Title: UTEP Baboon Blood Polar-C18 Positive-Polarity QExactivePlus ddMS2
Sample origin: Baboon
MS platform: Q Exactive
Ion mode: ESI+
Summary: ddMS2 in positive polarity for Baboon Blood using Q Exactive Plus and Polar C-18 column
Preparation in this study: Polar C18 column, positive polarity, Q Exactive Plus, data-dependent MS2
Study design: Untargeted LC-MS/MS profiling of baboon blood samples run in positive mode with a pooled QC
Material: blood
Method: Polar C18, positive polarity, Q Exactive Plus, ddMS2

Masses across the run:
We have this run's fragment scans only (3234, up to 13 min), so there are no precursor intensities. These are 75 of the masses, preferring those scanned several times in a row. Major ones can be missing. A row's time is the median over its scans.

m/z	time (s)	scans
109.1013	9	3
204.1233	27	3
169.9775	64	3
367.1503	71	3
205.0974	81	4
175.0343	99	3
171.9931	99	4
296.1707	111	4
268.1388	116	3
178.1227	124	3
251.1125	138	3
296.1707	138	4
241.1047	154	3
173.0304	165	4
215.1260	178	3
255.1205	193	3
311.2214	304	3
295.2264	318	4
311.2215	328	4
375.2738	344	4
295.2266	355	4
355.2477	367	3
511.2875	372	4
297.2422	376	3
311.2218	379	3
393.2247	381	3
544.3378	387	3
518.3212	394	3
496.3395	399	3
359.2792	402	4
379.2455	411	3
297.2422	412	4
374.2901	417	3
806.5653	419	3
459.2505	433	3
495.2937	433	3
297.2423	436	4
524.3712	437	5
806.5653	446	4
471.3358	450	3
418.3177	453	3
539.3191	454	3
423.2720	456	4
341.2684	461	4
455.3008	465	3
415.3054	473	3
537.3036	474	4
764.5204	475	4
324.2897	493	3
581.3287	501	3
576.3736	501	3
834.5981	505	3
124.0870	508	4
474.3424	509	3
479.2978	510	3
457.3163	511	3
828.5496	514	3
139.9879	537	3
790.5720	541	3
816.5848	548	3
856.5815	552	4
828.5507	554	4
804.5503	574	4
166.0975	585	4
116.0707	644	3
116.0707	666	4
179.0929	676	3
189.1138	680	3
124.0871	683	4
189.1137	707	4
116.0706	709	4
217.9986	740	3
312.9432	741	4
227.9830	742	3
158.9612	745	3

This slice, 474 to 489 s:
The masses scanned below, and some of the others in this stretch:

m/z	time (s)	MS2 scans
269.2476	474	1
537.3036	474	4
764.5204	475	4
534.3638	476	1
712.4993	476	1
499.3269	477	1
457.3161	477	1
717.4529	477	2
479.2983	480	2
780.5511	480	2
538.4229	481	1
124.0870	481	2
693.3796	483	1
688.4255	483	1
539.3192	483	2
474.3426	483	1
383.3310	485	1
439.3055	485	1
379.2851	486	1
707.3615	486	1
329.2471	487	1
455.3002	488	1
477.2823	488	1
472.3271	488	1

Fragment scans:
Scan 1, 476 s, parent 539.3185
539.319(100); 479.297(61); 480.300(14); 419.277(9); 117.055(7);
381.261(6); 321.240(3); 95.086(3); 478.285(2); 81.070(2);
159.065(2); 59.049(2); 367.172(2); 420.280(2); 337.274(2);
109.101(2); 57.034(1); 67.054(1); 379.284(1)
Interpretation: Likely formula C27H48O9 ([M+Na]+, ion C27H48NaO9+).
Peak formulas, by exact mass:
m/z 95.086 C7H11+
m/z 117.055 C5H9O3+
m/z 321.240 C18H34NaO3+
m/z 381.261 C20H38NaO5+
m/z 419.277 C23H40NaO5+
m/z 479.297 C25H44NaO7+
m/z 539.319 C27H48NaO9+ (precursor)

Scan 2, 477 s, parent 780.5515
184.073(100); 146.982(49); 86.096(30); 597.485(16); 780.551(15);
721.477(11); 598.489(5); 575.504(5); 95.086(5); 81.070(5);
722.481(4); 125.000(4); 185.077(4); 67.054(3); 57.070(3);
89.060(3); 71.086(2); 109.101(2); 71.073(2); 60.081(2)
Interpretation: The ion is C42H80NNaO8P+. Likely class: Glycerophospholipids.
Peak formulas, by exact mass:
m/z 81.070 C6H9+
m/z 86.096 C5H12N+
m/z 95.086 C7H11+
m/z 146.982 C2H5NaO4P+
m/z 575.504 C37H67O4+
m/z 721.477 C39H71NaO8P+
m/z 780.551 C42H80NNaO8P+ (precursor)

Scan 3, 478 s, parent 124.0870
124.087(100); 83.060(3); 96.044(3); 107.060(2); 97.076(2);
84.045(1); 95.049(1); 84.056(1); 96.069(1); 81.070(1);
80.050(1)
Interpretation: The ion is C6H10N3+. Likely class: Diazines.
Peak formulas, by exact mass:
m/z 80.050 C5H6N+
m/z 83.060 C4H7N2+
m/z 84.056 C3H6N3+
m/z 97.076 C5H9N2+
m/z 107.060 C6H7N2+
m/z 124.087 C6H10N3+ (precursor)

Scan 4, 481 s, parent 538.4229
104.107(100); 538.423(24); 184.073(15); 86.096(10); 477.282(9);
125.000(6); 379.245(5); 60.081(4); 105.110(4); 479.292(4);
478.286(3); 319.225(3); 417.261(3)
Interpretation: Likely formula C28H60NO6P ([M+H]+, ion C28H61NO6P+).
Peak formulas, by exact mass:
m/z 60.081 C3H10N+
m/z 86.096 C5H12N+
m/z 104.107 C5H14NO+
m/z 125.000 C2H6O4P+
m/z 184.073 C5H15NO4P+
m/z 538.423 C28H61NO6P+ (precursor)

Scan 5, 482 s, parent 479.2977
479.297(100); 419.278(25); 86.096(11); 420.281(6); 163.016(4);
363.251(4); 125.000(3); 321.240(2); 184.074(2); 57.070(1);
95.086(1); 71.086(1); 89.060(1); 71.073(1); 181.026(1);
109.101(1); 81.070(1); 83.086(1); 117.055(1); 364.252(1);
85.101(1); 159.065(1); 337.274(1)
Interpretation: Losses from the precursor: C2H4O2 to 419.278. Fragments with one fitting formula: 86.096 C5H12N+. No formula scored well. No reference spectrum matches.

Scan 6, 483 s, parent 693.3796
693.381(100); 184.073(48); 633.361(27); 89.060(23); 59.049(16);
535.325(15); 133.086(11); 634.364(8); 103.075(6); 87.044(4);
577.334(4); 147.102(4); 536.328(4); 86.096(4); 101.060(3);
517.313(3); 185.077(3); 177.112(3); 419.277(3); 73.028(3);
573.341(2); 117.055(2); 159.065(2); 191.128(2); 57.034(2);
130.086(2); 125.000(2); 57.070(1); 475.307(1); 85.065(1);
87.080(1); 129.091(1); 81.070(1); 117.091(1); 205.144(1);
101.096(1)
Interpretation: Losses from the precursor: C2H4O2 to 633.361. Fragments with one fitting formula: 147.102 C7H15O3+, 133.086 C6H13O3+, 103.075 C5H11O2+, 101.060 C5H9O2+, 89.060 C4H9O2+, 87.044 C4H7O2+, 86.096 C5H12N+, 73.028 C3H5O2+, 59.049 C3H7O+. Commonly read as 133.086 (polyethylene glycol unit), 89.060 (polyethylene glycol unit), though other structures fit. No formula scored well. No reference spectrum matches.

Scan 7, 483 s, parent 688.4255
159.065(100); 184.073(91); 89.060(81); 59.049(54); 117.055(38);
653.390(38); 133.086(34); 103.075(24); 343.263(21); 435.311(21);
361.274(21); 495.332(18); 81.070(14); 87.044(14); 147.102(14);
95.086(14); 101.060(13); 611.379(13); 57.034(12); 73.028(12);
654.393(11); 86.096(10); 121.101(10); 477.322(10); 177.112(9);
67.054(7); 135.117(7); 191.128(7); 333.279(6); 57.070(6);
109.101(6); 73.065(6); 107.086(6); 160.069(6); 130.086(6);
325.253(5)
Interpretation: Losses from the precursor: H2O + NH3 to 653.390. Fragments with one fitting formula: 159.065 C7H11O4+, 147.102 C7H15O3+, 135.117 C10H15+, 133.086 C6H13O3+, 130.086 C6H12NO2+, 121.101 C9H13+, 117.055 C5H9O3+, 109.101 C8H13+, 107.086 C8H11+, 103.075 C5H11O2+, 101.060 C5H9O2+, 95.086 C7H11+, 89.060 C4H9O2+, 87.044 C4H7O2+, 86.096 C5H12N+, 81.070 C6H9+, 73.065 C4H9O+, 73.028 C3H5O2+, 67.054 C5H7+, 59.049 C3H7O+, 57.070 C4H9+, 57.034 C3H5O+. Commonly read as 133.086 (polyethylene glycol unit), 89.060 (polyethylene glycol unit), though other structures fit. No formula scored well. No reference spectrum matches.

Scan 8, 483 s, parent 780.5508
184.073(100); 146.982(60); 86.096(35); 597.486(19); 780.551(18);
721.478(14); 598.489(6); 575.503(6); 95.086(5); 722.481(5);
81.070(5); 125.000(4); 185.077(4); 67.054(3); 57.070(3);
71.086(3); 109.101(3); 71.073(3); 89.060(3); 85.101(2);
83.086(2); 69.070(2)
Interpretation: The ion is C42H80NNaO8P+. Likely class: Glycerophospholipids.
Peak formulas, by exact mass:
m/z 81.070 C6H9+
m/z 86.096 C5H12N+
m/z 95.086 C7H11+
m/z 146.982 C2H5NaO4P+
m/z 721.478 C39H71NaO8P+
m/z 780.551 C42H80NNaO8P+ (precursor)

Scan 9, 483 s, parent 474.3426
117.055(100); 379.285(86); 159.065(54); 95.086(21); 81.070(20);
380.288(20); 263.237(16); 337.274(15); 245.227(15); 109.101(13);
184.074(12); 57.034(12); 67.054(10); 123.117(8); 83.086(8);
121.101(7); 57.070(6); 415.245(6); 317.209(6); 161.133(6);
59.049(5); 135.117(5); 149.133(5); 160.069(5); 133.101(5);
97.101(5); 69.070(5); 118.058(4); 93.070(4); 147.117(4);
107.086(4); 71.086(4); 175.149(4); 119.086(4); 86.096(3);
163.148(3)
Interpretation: The ion is C25H48NO7+. This ion alone may not settle the call.
Peak formulas, by exact mass:
m/z 57.034 C3H5O+
m/z 57.070 C4H9+
m/z 59.049 C3H7O+
m/z 67.054 C5H7+
m/z 69.070 C5H9+
m/z 81.070 C6H9+
m/z 83.086 C6H11+
m/z 93.070 C7H9+
m/z 95.086 C7H11+
m/z 97.101 C7H13+
m/z 109.101 C8H13+
m/z 117.055 C5H9O3+
m/z 121.101 C9H13+
m/z 123.117 C9H15+
m/z 133.101 C10H13+
m/z 135.117 C10H15+
m/z 149.133 C11H17+
m/z 159.065 C7H11O4+
m/z 161.133 C12H17+
m/z 245.227 C18H29+
m/z 263.237 C18H31O+
m/z 337.274 C21H37O3+
m/z 379.285 C23H39O4+

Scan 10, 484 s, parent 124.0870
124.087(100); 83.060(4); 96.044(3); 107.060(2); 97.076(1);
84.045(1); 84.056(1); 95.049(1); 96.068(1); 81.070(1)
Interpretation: The ion is C6H10N3+. Likely class: Diazines.
Peak formulas, by exact mass:
m/z 83.060 C4H7N2+
m/z 84.056 C3H6N3+
m/z 97.076 C5H9N2+
m/z 107.060 C6H7N2+
m/z 124.087 C6H10N3+ (precursor)

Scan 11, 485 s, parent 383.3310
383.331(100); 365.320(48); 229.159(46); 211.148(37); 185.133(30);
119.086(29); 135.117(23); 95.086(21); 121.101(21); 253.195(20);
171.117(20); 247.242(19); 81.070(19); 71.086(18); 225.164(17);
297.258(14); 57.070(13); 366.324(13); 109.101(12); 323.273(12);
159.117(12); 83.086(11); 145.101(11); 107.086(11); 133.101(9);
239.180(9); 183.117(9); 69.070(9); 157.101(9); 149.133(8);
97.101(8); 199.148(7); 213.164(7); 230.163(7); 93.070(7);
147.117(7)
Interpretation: The ion is C27H43O+. Likely class: Steroids and steroid derivatives.
Peak formulas, by exact mass:
m/z 57.070 C4H9+
m/z 69.070 C5H9+
m/z 71.086 C5H11+
m/z 81.070 C6H9+
m/z 83.086 C6H11+
m/z 93.070 C7H9+
m/z 95.086 C7H11+
m/z 97.101 C7H13+
m/z 107.086 C8H11+
m/z 109.101 C8H13+
m/z 119.086 C9H11+
m/z 121.101 C9H13+
m/z 133.101 C10H13+
m/z 135.117 C10H15+
m/z 145.101 C11H13+
m/z 147.117 C11H15+
m/z 149.133 C11H17+
m/z 157.101 C12H13+
m/z 159.117 C12H15+
m/z 171.117 C13H15+
m/z 183.117 C14H15+
m/z 185.133 C14H17+
m/z 199.148 C15H19+
m/z 211.148 C16H19+
m/z 213.164 C16H21+
m/z 225.164 C17H21+
m/z 229.159 C16H21O+
m/z 239.180 C18H23+
m/z 247.242 C18H31+
m/z 253.195 C19H25+
m/z 297.258 C22H33+
m/z 323.273 C24H35+
m/z 365.320 C27H41+
m/z 383.331 C27H43O+ (precursor)

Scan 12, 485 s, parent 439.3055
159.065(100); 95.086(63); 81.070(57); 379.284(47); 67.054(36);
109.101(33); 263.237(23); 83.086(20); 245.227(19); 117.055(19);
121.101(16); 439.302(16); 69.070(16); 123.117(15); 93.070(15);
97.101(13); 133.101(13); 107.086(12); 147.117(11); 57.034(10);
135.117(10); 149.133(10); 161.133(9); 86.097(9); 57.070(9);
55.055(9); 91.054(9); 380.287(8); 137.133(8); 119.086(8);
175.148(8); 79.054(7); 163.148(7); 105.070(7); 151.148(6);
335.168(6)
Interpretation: Best ion formula, uncertain: C25H43O6+.
Peak formulas, by exact mass:
m/z 55.055 C4H7+
m/z 57.034 C3H5O+
m/z 57.070 C4H9+
m/z 67.054 C5H7+
m/z 69.070 C5H9+
m/z 79.054 C6H7+
m/z 81.070 C6H9+
m/z 83.086 C6H11+
m/z 91.054 C7H7+
m/z 93.070 C7H9+
m/z 95.086 C7H11+
m/z 97.101 C7H13+
m/z 105.070 C8H9+
m/z 107.086 C8H11+
m/z 109.101 C8H13+
m/z 117.055 C5H9O3+
m/z 119.086 C9H11+
m/z 121.101 C9H13+
m/z 123.117 C9H15+
m/z 133.101 C10H13+
m/z 135.117 C10H15+
m/z 137.133 C10H17+
m/z 147.117 C11H15+
m/z 149.133 C11H17+
m/z 151.148 C11H19+
m/z 159.065 C7H11O4+
m/z 161.133 C12H17+
m/z 163.148 C12H19+
m/z 175.148 C13H19+
m/z 245.227 C18H29+
m/z 263.237 C18H31O+
m/z 379.284 C23H39O4+
m/z 439.302 C25H43O6+ (precursor)

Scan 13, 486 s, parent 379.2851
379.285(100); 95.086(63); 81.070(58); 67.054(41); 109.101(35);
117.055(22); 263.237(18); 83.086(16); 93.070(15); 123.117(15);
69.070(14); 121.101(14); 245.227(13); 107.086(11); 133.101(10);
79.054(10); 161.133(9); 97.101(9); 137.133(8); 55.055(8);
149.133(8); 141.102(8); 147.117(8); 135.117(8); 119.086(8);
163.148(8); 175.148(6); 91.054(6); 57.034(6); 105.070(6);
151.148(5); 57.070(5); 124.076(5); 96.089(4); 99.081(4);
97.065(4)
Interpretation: Best ion formula, uncertain: C23H39O4+.
Peak formulas, by exact mass:
m/z 55.055 C4H7+
m/z 57.034 C3H5O+
m/z 57.070 C4H9+
m/z 67.054 C5H7+
m/z 69.070 C5H9+
m/z 79.054 C6H7+
m/z 81.070 C6H9+
m/z 83.086 C6H11+
m/z 91.054 C7H7+
m/z 93.070 C7H9+
m/z 95.086 C7H11+
m/z 97.065 C6H9O+
m/z 97.101 C7H13+
m/z 99.081 C6H11O+
m/z 105.070 C8H9+
m/z 107.086 C8H11+
m/z 109.101 C8H13+
m/z 117.055 C5H9O3+
m/z 119.086 C9H11+
m/z 121.101 C9H13+
m/z 123.117 C9H15+
m/z 133.101 C10H13+
m/z 135.117 C10H15+
m/z 137.133 C10H17+
m/z 147.117 C11H15+
m/z 149.133 C11H17+
m/z 151.148 C11H19+
m/z 161.133 C12H17+
m/z 163.148 C12H19+
m/z 175.148 C13H19+
m/z 245.227 C18H29+
m/z 263.237 C18H31O+
m/z 379.285 C23H39O4+ (precursor)

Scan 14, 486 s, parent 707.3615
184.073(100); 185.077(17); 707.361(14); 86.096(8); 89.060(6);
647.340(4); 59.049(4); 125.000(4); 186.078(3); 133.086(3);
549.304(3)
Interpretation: Fragments with one fitting formula: 89.060 C4H9O2+, 86.096 C5H12N+. No formula scored well. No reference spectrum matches.

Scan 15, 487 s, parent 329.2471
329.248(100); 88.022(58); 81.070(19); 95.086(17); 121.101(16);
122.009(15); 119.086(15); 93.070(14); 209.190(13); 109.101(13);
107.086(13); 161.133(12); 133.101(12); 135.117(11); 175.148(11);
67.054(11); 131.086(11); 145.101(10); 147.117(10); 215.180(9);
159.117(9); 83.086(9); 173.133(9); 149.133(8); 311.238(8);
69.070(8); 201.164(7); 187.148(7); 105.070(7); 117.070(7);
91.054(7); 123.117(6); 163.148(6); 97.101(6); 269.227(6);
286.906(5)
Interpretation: The ion is C22H33O2+.
Peak formulas, by exact mass:
m/z 67.054 C5H7+
m/z 69.070 C5H9+
m/z 81.070 C6H9+
m/z 83.086 C6H11+
m/z 91.054 C7H7+
m/z 93.070 C7H9+
m/z 95.086 C7H11+
m/z 97.101 C7H13+
m/z 105.070 C8H9+
m/z 107.086 C8H11+
m/z 109.101 C8H13+
m/z 117.070 C9H9+
m/z 119.086 C9H11+
m/z 121.101 C9H13+
m/z 123.117 C9H15+
m/z 131.086 C10H11+
m/z 133.101 C10H13+
m/z 135.117 C10H15+
m/z 145.101 C11H13+
m/z 147.117 C11H15+
m/z 149.133 C11H17+
m/z 159.117 C12H15+
m/z 161.133 C12H17+
m/z 163.148 C12H19+
m/z 173.133 C13H17+
m/z 175.148 C13H19+
m/z 187.148 C14H19+
m/z 201.164 C15H21+
m/z 209.190 C14H25O+
m/z 215.180 C16H23+
m/z 269.227 C20H29+
m/z 311.238 C22H31O+
m/z 329.248 C22H33O2+ (precursor)

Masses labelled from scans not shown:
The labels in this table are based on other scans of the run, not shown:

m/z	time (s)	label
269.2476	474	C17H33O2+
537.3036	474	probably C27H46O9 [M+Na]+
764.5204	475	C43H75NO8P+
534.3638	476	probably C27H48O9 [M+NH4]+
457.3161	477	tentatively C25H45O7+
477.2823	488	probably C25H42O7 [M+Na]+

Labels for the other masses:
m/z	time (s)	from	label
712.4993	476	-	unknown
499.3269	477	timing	probably [M+H-H2O]+ of the molecule that gives 534.3638 (C27H48O9)
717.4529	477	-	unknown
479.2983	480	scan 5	unknown
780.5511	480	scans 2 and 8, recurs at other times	C42H80NNaO8P+ (perhaps background, or a peak's tail)
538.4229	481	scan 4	probably C28H60NO6P [M+H]+
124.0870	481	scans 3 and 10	C6H10N3+
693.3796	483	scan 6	unknown
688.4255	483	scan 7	unknown
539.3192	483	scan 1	probably C27H48O9 [M+Na]+
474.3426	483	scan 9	probably C25H48NO7+
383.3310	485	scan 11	C27H43O+
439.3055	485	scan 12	tentatively C25H43O6+
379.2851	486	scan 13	tentatively C23H39O4+
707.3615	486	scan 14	unknown
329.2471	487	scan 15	C22H33O2+
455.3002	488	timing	probably [M+H]+ of the molecule that gives 477.2823 (C25H42O7)
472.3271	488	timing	probably [M+NH4]+ of the molecule that gives 477.2823 (C25H42O7)

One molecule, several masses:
- At 476 s, 2 masses probably come from one molecule, C27H48O9: 534.3638 [M+NH4]+ and 499.3269 [M+H-H2O]+.
- At 488 s, 3 masses probably come from one molecule, C25H42O7: 477.2823 [M+Na]+, 455.3002 [M+H]+ and 472.3271 [M+NH4]+.